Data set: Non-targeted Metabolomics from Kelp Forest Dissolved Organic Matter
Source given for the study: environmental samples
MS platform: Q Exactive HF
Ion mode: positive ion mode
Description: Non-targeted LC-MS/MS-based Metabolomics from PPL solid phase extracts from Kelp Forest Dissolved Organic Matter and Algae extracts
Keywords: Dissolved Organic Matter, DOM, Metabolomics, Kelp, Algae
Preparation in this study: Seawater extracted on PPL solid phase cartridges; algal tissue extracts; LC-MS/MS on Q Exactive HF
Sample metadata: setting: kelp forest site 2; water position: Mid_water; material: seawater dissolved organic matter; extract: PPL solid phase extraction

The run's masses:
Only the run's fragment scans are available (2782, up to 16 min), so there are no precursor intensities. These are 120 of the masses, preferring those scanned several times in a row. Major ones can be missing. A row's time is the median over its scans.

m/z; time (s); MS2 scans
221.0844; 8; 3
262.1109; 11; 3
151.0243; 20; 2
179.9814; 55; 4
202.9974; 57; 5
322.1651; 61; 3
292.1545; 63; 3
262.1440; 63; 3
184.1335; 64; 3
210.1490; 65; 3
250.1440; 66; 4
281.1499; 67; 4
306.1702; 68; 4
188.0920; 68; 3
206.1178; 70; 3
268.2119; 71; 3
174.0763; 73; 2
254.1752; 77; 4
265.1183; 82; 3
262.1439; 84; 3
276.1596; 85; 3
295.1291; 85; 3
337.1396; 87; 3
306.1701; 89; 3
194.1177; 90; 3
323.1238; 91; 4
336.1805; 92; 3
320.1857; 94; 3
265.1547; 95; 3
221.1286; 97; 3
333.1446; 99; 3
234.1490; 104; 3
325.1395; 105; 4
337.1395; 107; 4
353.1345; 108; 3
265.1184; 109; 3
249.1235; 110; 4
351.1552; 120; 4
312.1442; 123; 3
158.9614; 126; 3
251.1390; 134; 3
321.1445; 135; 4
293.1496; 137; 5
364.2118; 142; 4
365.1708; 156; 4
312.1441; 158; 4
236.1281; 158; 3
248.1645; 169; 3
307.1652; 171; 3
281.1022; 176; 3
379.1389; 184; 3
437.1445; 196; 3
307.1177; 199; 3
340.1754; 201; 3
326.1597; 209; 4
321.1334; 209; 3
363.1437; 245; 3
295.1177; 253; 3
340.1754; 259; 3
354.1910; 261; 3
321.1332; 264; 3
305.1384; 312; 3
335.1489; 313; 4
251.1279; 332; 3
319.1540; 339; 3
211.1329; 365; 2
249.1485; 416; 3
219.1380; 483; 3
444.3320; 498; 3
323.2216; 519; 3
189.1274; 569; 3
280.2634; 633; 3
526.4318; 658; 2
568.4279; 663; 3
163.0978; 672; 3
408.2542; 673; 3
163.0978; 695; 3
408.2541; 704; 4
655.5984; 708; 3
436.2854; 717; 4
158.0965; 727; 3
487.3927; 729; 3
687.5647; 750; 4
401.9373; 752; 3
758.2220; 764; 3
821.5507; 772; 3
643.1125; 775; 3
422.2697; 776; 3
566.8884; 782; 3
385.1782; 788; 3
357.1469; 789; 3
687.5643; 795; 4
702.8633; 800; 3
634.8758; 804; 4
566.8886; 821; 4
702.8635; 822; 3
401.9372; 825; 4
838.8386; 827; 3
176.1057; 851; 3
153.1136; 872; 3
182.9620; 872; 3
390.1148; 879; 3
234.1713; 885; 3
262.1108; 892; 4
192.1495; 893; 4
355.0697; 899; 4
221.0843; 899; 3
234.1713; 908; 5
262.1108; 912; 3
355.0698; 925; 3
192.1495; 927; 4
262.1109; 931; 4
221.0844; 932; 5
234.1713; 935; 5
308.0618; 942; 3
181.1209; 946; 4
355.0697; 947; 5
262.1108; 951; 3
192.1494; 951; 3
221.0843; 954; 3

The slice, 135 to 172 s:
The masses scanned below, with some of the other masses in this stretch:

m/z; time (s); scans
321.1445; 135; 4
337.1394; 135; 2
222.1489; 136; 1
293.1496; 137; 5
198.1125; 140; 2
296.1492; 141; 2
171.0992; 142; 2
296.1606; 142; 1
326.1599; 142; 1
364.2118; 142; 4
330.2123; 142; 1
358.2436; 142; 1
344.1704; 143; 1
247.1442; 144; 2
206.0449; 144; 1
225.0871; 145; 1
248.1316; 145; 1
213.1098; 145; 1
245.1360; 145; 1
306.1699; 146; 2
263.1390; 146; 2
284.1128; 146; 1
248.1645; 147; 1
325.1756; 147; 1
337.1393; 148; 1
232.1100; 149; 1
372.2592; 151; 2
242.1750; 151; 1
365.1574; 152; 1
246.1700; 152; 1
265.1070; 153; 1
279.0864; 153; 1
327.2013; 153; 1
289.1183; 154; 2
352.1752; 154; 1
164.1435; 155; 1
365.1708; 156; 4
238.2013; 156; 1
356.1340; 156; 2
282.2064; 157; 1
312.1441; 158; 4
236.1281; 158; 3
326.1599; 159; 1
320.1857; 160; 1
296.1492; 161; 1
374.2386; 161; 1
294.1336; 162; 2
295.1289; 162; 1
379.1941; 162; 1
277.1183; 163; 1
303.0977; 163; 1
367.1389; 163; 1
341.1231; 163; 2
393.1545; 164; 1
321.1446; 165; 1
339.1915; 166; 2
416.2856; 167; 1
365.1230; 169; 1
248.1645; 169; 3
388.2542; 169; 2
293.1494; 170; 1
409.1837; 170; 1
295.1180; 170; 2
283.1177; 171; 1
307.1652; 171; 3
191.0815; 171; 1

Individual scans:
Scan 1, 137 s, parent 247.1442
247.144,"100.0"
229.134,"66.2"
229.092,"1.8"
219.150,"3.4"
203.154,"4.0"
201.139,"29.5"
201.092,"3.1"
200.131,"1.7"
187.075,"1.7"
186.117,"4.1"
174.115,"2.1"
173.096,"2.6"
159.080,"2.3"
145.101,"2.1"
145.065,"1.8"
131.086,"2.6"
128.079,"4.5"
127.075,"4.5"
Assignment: Ion formula C14H19N2O2+; adduct and structure open.
Fragment ions: 127.075: C7H11O2+; 201.092: C13H13O2+; 201.139: C13H17N2+; 203.154: C13H19N2+; 219.150: C13H19N2O+; 229.134: C14H17N2O+; 247.144: precursor

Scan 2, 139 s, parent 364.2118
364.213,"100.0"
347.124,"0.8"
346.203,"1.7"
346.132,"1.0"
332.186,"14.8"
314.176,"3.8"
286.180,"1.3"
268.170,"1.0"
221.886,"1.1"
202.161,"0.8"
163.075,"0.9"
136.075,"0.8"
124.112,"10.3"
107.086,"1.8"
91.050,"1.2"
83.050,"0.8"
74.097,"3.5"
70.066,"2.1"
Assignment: Ion C20H30NO5+, likely [M+H]+ of C20H29NO5; structure open.
Fragment ions: 70.066: C4H8N+; 74.097: C4H12N+; 83.050: C5H7O+; 107.086: C8H11+; 124.112: C8H14N+; 136.075: C8H10NO+; 163.075: C10H11O2+; 268.170: C18H22NO+; 286.180: C18H24NO2+; 314.176: C19H24NO3+; 332.186: C19H26NO4+; 346.203: C20H28NO4+; 364.213: precursor

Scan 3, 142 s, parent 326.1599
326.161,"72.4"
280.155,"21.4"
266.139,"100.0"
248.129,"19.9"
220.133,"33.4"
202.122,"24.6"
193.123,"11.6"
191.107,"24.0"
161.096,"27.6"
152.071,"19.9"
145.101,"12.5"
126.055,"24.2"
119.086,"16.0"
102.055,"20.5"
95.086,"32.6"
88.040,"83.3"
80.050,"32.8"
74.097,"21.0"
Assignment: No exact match. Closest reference: 3-Pyrrolidineacetic acid, 2-carboxy-4-[(1Z,3E,5R)-5-carboxy-1-methyl-1,3-hexadien-1-yl]-, (2S,3S,4S)-, CC(=CC=CC(C)C(=O)O)C1CNC(C(=O)O)C1CC(=O)O ([M+H]+ 312.1442), shifted by +14.0157 (+CH2). Likely C16H23NO6, observed as [M+H]+. Likely change: one more CH2 (methylated form or homolog). The link is tentative.
Fragment ions: 80.050: C5H6N+; 88.040: C3H6NO2+; 95.086: C7H11+; 102.055: C4H8NO2+; 119.086: C9H11+; 126.055: C6H8NO2+; 145.101: C11H13+; 152.071: C8H10NO2+; 161.096: C11H13O+; 191.107: C12H15O2+; 193.123: C12H17O2+; 202.122: C13H16NO+; 220.133: C13H18NO2+; 248.129: C14H18NO3+; 266.139: C14H20NO4+; 280.155: C15H22NO4+; 326.161: precursor

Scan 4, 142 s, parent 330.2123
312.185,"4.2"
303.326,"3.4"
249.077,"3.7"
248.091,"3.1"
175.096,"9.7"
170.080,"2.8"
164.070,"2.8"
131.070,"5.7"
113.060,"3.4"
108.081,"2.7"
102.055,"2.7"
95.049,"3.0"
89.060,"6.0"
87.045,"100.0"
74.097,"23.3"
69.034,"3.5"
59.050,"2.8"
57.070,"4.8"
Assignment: By mass alone: 89.060 C4H9O2+, 87.045 C4H7O2+, 74.097 C4H12N+.

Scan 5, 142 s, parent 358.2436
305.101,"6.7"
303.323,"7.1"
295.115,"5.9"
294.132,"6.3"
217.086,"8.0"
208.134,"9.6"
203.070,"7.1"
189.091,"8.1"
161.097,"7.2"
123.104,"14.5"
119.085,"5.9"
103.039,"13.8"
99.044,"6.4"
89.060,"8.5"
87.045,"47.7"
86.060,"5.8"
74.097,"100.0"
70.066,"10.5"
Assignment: By mass alone: 103.039 C4H7O3+, 99.044 C5H7O2+, 89.060 C4H9O2+, 87.045 C4H7O2+, 86.060 C4H8NO+, 74.097 C4H12N+, 70.066 C4H8N+.

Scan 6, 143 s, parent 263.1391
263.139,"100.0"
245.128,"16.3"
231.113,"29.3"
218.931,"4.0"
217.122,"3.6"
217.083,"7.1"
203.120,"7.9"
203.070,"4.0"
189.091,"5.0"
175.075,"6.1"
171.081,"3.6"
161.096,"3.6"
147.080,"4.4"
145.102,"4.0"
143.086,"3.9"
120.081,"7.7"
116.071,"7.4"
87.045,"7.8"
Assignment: Ion formula C14H19N2O3+; adduct and structure open.
Fragment ions: 87.045: C4H7O2+; 116.071: C5H10NO2+; 120.081: C8H10N+; 143.086: C11H11+; 145.102: C11H13+; 147.080: C10H11O+; 161.096: C11H13O+; 171.081: C12H11O+; 189.091: C12H13O2+; 203.070: C12H11O3+; 231.113: C13H15N2O2+; 263.139: precursor

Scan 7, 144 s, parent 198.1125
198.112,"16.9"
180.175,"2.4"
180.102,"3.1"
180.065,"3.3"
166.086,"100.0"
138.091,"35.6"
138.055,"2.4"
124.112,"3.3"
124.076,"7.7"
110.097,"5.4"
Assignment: Ion formula C10H16NO3+; adduct and structure open.
Fragment ions: 110.097: C7H12N+; 124.076: C7H10NO+; 138.091: C8H12NO+; 166.086: C9H12NO2+; 198.112: precursor

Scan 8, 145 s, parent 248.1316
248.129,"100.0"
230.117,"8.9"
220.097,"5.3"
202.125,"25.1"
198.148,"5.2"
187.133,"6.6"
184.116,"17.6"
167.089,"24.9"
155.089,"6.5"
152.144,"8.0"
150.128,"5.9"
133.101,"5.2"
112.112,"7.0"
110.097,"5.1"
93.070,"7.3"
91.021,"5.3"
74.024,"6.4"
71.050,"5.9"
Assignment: Tentative composition C11H22NO3S+.
Fragment ions: 71.050: C4H7O+; 74.024: C2H4NO2+; 91.021: C3H7OS+; 93.070: C7H9+; 110.097: C7H12N+; 112.112: C7H14N+; 133.101: C10H13+; 150.128: C10H16N+; 152.144: C10H18N+; 155.089: C9H15S+; 167.089: C10H15S+; 184.116: C10H18NS+; 187.133: C10H19O3+

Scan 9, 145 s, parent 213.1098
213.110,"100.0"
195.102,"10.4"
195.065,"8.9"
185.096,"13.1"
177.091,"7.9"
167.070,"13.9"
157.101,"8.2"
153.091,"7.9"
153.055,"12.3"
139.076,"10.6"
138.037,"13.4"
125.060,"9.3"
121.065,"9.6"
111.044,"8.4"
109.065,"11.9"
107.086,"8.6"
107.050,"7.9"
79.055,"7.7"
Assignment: By mass alone: 153.055 C8H9O3+.

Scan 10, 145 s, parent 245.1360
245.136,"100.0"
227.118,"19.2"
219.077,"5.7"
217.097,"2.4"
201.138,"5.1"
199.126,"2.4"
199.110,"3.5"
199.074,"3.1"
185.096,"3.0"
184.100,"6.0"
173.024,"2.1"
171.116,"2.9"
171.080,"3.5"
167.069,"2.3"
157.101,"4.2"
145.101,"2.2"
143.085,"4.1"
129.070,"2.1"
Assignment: By mass alone: 157.101 C12H13+, 129.070 C10H9+.

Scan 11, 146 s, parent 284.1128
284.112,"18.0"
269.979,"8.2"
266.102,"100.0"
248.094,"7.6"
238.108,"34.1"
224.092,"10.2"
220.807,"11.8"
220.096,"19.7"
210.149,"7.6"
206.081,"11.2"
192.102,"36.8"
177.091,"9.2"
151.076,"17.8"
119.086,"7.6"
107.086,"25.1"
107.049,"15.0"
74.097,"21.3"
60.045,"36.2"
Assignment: Ion C13H18NO6+, likely [M+H]+ of C13H17NO6; structure open.
Fragment ions: 60.045: C2H6NO+; 74.097: C4H12N+; 107.049: C7H7O+; 107.086: C8H11+; 119.086: C9H11+; 151.076: C9H11O2+; 177.091: C11H13O2+; 192.102: C11H14NO2+; 206.081: C11H12NO3+; 224.092: C11H14NO4+; 238.108: C12H16NO4+; 266.102: C13H16NO5+; 284.112: precursor

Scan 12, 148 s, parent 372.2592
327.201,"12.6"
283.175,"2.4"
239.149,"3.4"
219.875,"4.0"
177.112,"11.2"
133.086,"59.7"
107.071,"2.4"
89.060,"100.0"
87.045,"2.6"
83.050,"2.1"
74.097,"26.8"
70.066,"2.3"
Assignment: Ion formula C16H38NO8+; adduct and structure open. Likely class: Organooxygen compounds.
Fragment ions: 89.060: C4H9O2+; 133.086: C6H13O3+; 177.112: C8H17O4+; 327.201: C14H31O8+

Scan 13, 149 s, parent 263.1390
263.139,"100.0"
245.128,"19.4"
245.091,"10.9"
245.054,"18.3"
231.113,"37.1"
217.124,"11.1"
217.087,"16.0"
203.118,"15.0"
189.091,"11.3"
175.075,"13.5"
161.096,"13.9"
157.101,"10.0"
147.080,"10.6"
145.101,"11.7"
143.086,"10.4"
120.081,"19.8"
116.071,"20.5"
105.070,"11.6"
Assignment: Tentative composition C14H19N2O3+.
Fragment ions: 105.070: C8H9+; 116.071: C5H10NO2+; 120.081: C8H10N+; 143.086: C11H11+; 145.101: C11H13+; 147.080: C10H11O+; 157.101: C12H13+; 161.096: C11H13O+; 175.075: C11H11O2+; 189.091: C12H13O2+; 203.118: C12H15N2O+; 217.087: C13H13O3+; 231.113: C13H15N2O2+; 263.139: precursor

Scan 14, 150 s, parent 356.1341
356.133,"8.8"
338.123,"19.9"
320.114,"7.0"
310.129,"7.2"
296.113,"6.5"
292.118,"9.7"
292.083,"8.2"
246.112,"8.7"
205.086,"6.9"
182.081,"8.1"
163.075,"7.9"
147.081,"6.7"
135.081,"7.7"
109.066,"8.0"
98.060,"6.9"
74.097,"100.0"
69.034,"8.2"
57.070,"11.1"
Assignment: Ion C16H22NO8+, likely [M+H]+ of C16H21NO8; structure open.
Fragment ions: 57.070: C4H9+; 69.034: C4H5O+; 74.097: C4H12N+; 98.060: C5H8NO+; 109.066: C7H9O+; 135.081: C9H11O+; 147.081: C10H11O+; 163.075: C10H11O2+; 182.081: C9H12NO3+; 205.086: C12H13O3+; 246.112: C14H16NO3+; 292.118: C15H18NO5+; 296.113: C14H18NO6+; 310.129: C15H20NO6+; 320.114: C16H18NO6+; 356.133: precursor

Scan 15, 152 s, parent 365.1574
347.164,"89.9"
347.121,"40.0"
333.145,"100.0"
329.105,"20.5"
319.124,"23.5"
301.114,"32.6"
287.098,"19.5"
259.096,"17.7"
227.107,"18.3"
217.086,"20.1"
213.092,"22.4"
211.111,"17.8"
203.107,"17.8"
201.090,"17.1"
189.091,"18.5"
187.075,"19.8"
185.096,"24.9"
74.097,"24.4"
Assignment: Tentative composition C14H30KO8+. Another ion of the same compound would help confirm this.

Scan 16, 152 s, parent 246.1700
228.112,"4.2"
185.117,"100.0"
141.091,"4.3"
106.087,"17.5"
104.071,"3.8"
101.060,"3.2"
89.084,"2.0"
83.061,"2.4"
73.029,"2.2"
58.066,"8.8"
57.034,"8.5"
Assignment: Tentative composition C12H24NO4+.
Fragment ions: 57.034: C3H5O+; 58.066: C3H8N+; 106.087: C4H12NO2+; 141.091: C8H13O2+; 185.117: C10H17O3+

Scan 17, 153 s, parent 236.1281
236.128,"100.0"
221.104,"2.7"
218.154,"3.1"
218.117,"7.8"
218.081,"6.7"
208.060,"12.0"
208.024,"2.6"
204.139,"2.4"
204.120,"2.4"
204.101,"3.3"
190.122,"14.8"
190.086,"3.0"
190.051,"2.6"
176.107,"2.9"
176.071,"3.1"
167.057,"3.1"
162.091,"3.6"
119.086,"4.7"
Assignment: Ion formula C13H18NO3+; adduct and structure open.
Fragment ions: 119.086: C9H11+; 162.091: C10H12NO+; 167.057: C8H9NO3+•; 176.071: C10H10NO2+; 176.107: C11H14NO+; 190.086: C11H12NO2+; 190.122: C12H16NO+; 218.117: C13H16NO2+; 221.104: C12H15NO3+•; 236.128: precursor

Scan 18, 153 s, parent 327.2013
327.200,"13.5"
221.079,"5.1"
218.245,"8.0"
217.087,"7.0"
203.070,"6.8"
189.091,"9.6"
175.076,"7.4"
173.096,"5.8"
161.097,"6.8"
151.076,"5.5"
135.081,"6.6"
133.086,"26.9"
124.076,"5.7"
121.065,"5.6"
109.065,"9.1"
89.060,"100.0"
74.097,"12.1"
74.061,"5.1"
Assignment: [M+H]+ of C14H30O8; best candidate, uncertain: heptaethylene glycol, OCCOCCOCCOCCOCCOCCOCCO. Likely class: Organooxygen compounds.
Chance of each structure for C14H30O8 [M+H]+: heptaethylene glycol, OCCOCCOCCOCCOCCOCCOCCO, p=61%; other, p=39%
Fragment ions: 89.060: C4H9O2+; 109.065: C7H9O+; 121.065: C8H9O+; 133.086: C6H13O3+; 135.081: C9H11O+; 151.076: C9H11O2+; 161.097: C11H13O+; 173.096: C12H13O+; 175.076: C11H11O2+; 327.200: precursor

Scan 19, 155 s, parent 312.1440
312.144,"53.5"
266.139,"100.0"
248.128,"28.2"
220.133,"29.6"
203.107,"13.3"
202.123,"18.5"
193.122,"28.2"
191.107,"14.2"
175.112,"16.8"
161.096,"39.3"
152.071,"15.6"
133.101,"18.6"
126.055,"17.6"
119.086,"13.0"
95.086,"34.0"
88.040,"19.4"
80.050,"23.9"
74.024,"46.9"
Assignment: Neutral formula C15H21NO6 ([M+H]+); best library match 3-Pyrrolidineacetic acid, 2-carboxy-4-[(1Z,3E,5R)-5-carboxy-1-methyl-1,3-hexadien-1-yl]-, (2S,3S,4S)-, SMILES OC(=O)C(C)C=CC=C(C)C1CNC(C(=O)O)C1CC(=O)O. Compound class: Organic acids and derivatives > Carboxylic acids and derivatives.
Fragment ions: 74.024: C2H4NO2+; 80.050: C5H6N+; 88.040: C3H6NO2+; 95.086: C7H11+; 119.086: C9H11+; 126.055: C6H8NO2+; 133.101: C10H13+; 152.071: C8H10NO2+; 161.096: C11H13O+; 175.112: C12H15O+; 191.107: C12H15O2+; 193.122: C12H17O2+; 202.123: C13H16NO+; 203.107: C13H15O2+; 220.133: C13H18NO2+; 248.128: C14H18NO3+; 266.139: C14H20NO4+; 312.144: precursor

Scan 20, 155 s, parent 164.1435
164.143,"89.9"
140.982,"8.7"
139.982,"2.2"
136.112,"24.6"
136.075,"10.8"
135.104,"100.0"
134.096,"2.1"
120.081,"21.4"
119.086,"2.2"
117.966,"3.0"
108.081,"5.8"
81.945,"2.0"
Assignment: Ion C11H18N+, likely [M+H]+ of C11H17N; structure open. Likely class: Benzene and substituted derivatives.
Chance of each structure for C11H17N [M+H]+: N,N-diethyl-3-methylaniline, CCN(CC)c1cccc(C)c1, p=48%; N,N-diethyl-4-methylaniline, CCN(CC)c1ccc(C)cc1, p=4%; other, p=48%
Fragment ions: 108.081: C7H10N+; 120.081: C8H10N+; 135.104: C9H13N+•; 136.112: C9H14N+; 164.143: precursor

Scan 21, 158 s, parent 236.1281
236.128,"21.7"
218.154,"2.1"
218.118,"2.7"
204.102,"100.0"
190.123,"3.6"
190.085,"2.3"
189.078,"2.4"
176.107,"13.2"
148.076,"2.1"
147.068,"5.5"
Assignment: Ion C13H18NO3+, likely [M+H]+ of C13H17NO3; structure open.
Fragment ions: 176.107: C11H14NO+; 204.102: C12H14NO2+; 236.128: precursor

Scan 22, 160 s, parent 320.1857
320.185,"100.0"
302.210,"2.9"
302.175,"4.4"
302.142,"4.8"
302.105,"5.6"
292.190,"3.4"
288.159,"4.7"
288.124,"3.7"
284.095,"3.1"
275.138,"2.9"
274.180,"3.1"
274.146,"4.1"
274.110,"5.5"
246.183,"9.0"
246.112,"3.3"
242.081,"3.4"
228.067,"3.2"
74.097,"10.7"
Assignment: Ion formula C18H26NO4+; adduct and structure open.

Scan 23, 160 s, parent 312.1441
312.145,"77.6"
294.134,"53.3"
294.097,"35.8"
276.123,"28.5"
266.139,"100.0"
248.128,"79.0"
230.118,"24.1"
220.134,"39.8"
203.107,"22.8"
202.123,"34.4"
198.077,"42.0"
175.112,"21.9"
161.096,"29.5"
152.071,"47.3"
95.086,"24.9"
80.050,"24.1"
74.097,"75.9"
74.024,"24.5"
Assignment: Ion C15H22NO6+, likely [M+H]+ of C15H21NO6; structure open.
Chance of each structure for C15H21NO6 [M+H]+: Domoic acid, CC(=CC=CC(C)C(=O)O)C1CNC(C(=O)O)C1CC(=O)O, p=35%; other, p=65%
Fragment ions: 74.024: C2H4NO2+; 74.097: C4H12N+; 80.050: C5H6N+; 95.086: C7H11+; 152.071: C8H10NO2+; 161.096: C11H13O+; 175.112: C12H15O+; 198.077: C9H12NO4+; 202.123: C13H16NO+; 203.107: C13H15O2+; 220.134: C13H18NO2+; 230.118: C14H16NO2+; 248.128: C14H18NO3+; 266.139: C14H20NO4+; 276.123: C15H18NO4+; 294.134: C15H20NO5+; 312.145: precursor

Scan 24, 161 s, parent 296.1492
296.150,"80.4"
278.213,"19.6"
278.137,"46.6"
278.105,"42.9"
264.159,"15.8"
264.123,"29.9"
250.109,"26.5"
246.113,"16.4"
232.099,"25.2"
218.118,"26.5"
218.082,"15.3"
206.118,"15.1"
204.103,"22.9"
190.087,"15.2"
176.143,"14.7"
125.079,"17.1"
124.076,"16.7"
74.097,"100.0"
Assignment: Ion formula C15H22NO5+; adduct and structure open.
Chance of each structure for C15H21NO5 [M+H]+: N-[3-acetyl-4-(2,3-dihydroxypropoxy)phenyl]butanamide, CCCC(=O)Nc1ccc(OCC(O)CO)c(C(C)=O)c1, p=15%; other, p=85%
Fragment ions: 74.097: C4H12N+; 124.076: C7H10NO+; 176.143: C12H18N+; 190.087: C11H12NO2+; 204.103: C12H14NO2+; 206.118: C12H16NO2+; 218.082: C12H12NO3+; 218.118: C13H16NO2+; 246.113: C14H16NO3+; 250.109: C13H16NO4+; 296.150: precursor

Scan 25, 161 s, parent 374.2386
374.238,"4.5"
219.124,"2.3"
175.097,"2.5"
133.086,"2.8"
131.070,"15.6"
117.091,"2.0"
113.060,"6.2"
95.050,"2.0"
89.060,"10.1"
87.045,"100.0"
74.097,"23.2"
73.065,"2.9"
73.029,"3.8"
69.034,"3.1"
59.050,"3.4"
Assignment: Tentative composition C15H36NO9+. This spectrum alone may not be enough to confirm it.
Fragment ions: 87.045: C4H7O2+; 89.060: C4H9O2+; 113.060: C6H9O2+; 131.070: C6H11O3+; 374.238: precursor

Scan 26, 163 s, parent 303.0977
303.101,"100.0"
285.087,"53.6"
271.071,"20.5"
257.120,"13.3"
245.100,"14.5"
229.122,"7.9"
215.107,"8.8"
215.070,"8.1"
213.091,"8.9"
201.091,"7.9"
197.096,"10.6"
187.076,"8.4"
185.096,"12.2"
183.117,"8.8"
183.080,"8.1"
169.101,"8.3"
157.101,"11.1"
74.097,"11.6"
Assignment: Losses from the precursor: H2O to 285.087. By mass alone: 169.101 C13H13+, 74.097 C4H12N+.

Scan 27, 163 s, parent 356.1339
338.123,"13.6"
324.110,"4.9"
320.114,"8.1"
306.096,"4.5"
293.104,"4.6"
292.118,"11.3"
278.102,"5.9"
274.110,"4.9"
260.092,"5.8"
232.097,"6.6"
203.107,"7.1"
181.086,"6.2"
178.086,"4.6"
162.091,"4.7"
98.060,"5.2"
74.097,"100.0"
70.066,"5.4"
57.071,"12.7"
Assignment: Ion C16H22NO8+, likely [M+H]+ of C16H21NO8; structure open.
Fragment ions: 57.071: C4H9+; 70.066: C4H8N+; 74.097: C4H12N+; 98.060: C5H8NO+; 162.091: C10H12NO+; 181.086: C10H13O3+; 203.107: C13H15O2+; 232.097: C13H14NO3+; 260.092: C14H14NO4+; 278.102: C14H16NO5+; 292.118: C15H18NO5+; 293.104: C15H17O6+; 320.114: C16H18NO6+

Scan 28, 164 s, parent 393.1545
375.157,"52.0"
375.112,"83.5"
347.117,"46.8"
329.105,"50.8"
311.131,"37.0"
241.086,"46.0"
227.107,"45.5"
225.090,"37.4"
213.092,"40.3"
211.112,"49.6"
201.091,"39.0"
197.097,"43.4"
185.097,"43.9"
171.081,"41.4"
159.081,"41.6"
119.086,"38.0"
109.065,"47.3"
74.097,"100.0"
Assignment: Tentative composition C20H25O8+.
Fragment ions: 109.065: C7H9O+; 119.086: C9H11+; 159.081: C11H11O+; 171.081: C12H11O+; 185.097: C13H13O+; 197.097: C14H13O+; 201.091: C13H13O2+; 211.112: C15H15O+; 213.092: C14H13O2+; 227.107: C15H15O2+; 241.086: C15H13O3+

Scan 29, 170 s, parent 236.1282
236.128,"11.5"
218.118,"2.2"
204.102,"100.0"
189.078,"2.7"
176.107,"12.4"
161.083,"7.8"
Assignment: Ion formula C13H18NO3+; adduct and structure open.
Fragment ions: 176.107: C11H14NO+; 204.102: C12H14NO2+; 236.128: precursor

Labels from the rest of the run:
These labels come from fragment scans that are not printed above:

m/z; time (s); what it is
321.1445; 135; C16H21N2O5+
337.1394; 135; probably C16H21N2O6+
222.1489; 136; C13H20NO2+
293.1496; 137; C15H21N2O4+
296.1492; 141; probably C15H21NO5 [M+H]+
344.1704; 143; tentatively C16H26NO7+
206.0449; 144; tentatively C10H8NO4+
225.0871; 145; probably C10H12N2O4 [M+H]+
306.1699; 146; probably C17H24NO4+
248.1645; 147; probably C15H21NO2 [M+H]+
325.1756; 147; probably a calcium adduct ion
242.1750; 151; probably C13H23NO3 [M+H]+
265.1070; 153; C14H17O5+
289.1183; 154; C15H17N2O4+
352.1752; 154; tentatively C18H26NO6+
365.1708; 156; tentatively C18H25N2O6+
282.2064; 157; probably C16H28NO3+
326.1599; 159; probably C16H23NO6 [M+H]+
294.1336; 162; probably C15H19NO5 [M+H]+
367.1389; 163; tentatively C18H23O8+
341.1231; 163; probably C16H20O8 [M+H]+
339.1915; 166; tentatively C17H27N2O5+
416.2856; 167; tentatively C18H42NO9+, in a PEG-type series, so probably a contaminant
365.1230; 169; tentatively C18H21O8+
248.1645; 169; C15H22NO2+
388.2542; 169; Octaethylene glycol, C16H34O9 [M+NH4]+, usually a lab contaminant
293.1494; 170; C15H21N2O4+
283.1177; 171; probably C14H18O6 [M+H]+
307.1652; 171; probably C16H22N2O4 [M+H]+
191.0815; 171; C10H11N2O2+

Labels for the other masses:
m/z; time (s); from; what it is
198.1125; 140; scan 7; C10H16NO3+
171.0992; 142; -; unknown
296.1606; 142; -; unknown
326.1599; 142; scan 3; probably C16H23NO6 [M+H]+
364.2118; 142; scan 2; probably C20H29NO5 [M+H]+
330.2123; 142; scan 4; unknown
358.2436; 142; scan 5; unknown
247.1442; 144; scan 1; C14H19N2O2+
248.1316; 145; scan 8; tentatively C11H22NO3S+
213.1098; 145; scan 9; unknown
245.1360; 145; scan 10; unknown
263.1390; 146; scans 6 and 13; C14H19N2O3+
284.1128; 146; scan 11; probably C13H17NO6 [M+H]+
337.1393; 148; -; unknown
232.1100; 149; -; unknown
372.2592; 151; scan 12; C16H38NO8+, in a PEG-type series, so probably a contaminant
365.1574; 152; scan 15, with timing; probably [M+K]+ of the molecule that gives 327.2013 (tentatively heptaethylene glycol), usually a lab contaminant
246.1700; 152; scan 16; tentatively C12H24NO4+
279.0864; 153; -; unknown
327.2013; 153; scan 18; tentatively heptaethylene glycol, C14H30O8 [M+H]+, usually a lab contaminant
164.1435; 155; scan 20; probably C11H17N [M+H]+
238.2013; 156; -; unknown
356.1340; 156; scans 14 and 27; probably C16H21NO8 [M+H]+
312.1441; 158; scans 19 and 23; putatively 3-Pyrrolidineacetic acid, 2-carboxy-4-[(1Z,3E,5R)-5-carboxy-1-methyl-1,3-hexadien-1-yl]-, (2S,3S,4S)-, C15H21NO6 [M+H]+
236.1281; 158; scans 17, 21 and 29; probably C13H17NO3 [M+H]+
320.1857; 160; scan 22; probably C18H26NO4+
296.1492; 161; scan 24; C15H22NO5+
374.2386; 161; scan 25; tentatively C15H36NO9+
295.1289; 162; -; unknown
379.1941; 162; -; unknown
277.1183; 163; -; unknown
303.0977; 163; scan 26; unknown
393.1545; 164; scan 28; tentatively C20H25O8+
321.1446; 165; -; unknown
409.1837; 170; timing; probably [M+K]+ of the molecule that gives 388.2542 (Octaethylene glycol), usually a lab contaminant
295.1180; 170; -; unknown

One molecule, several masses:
- At 153 s, 2 masses probably come from one molecule, tentatively heptaethylene glycol (C14H30O8), usually a lab contaminant: 327.2013 [M+H]+ and 365.1574 [M+K]+.
- At 169 s, 2 masses probably come from one molecule, Octaethylene glycol (C16H34O9), usually a lab contaminant: 388.2542 [M+NH4]+ and 409.1837 [M+K]+.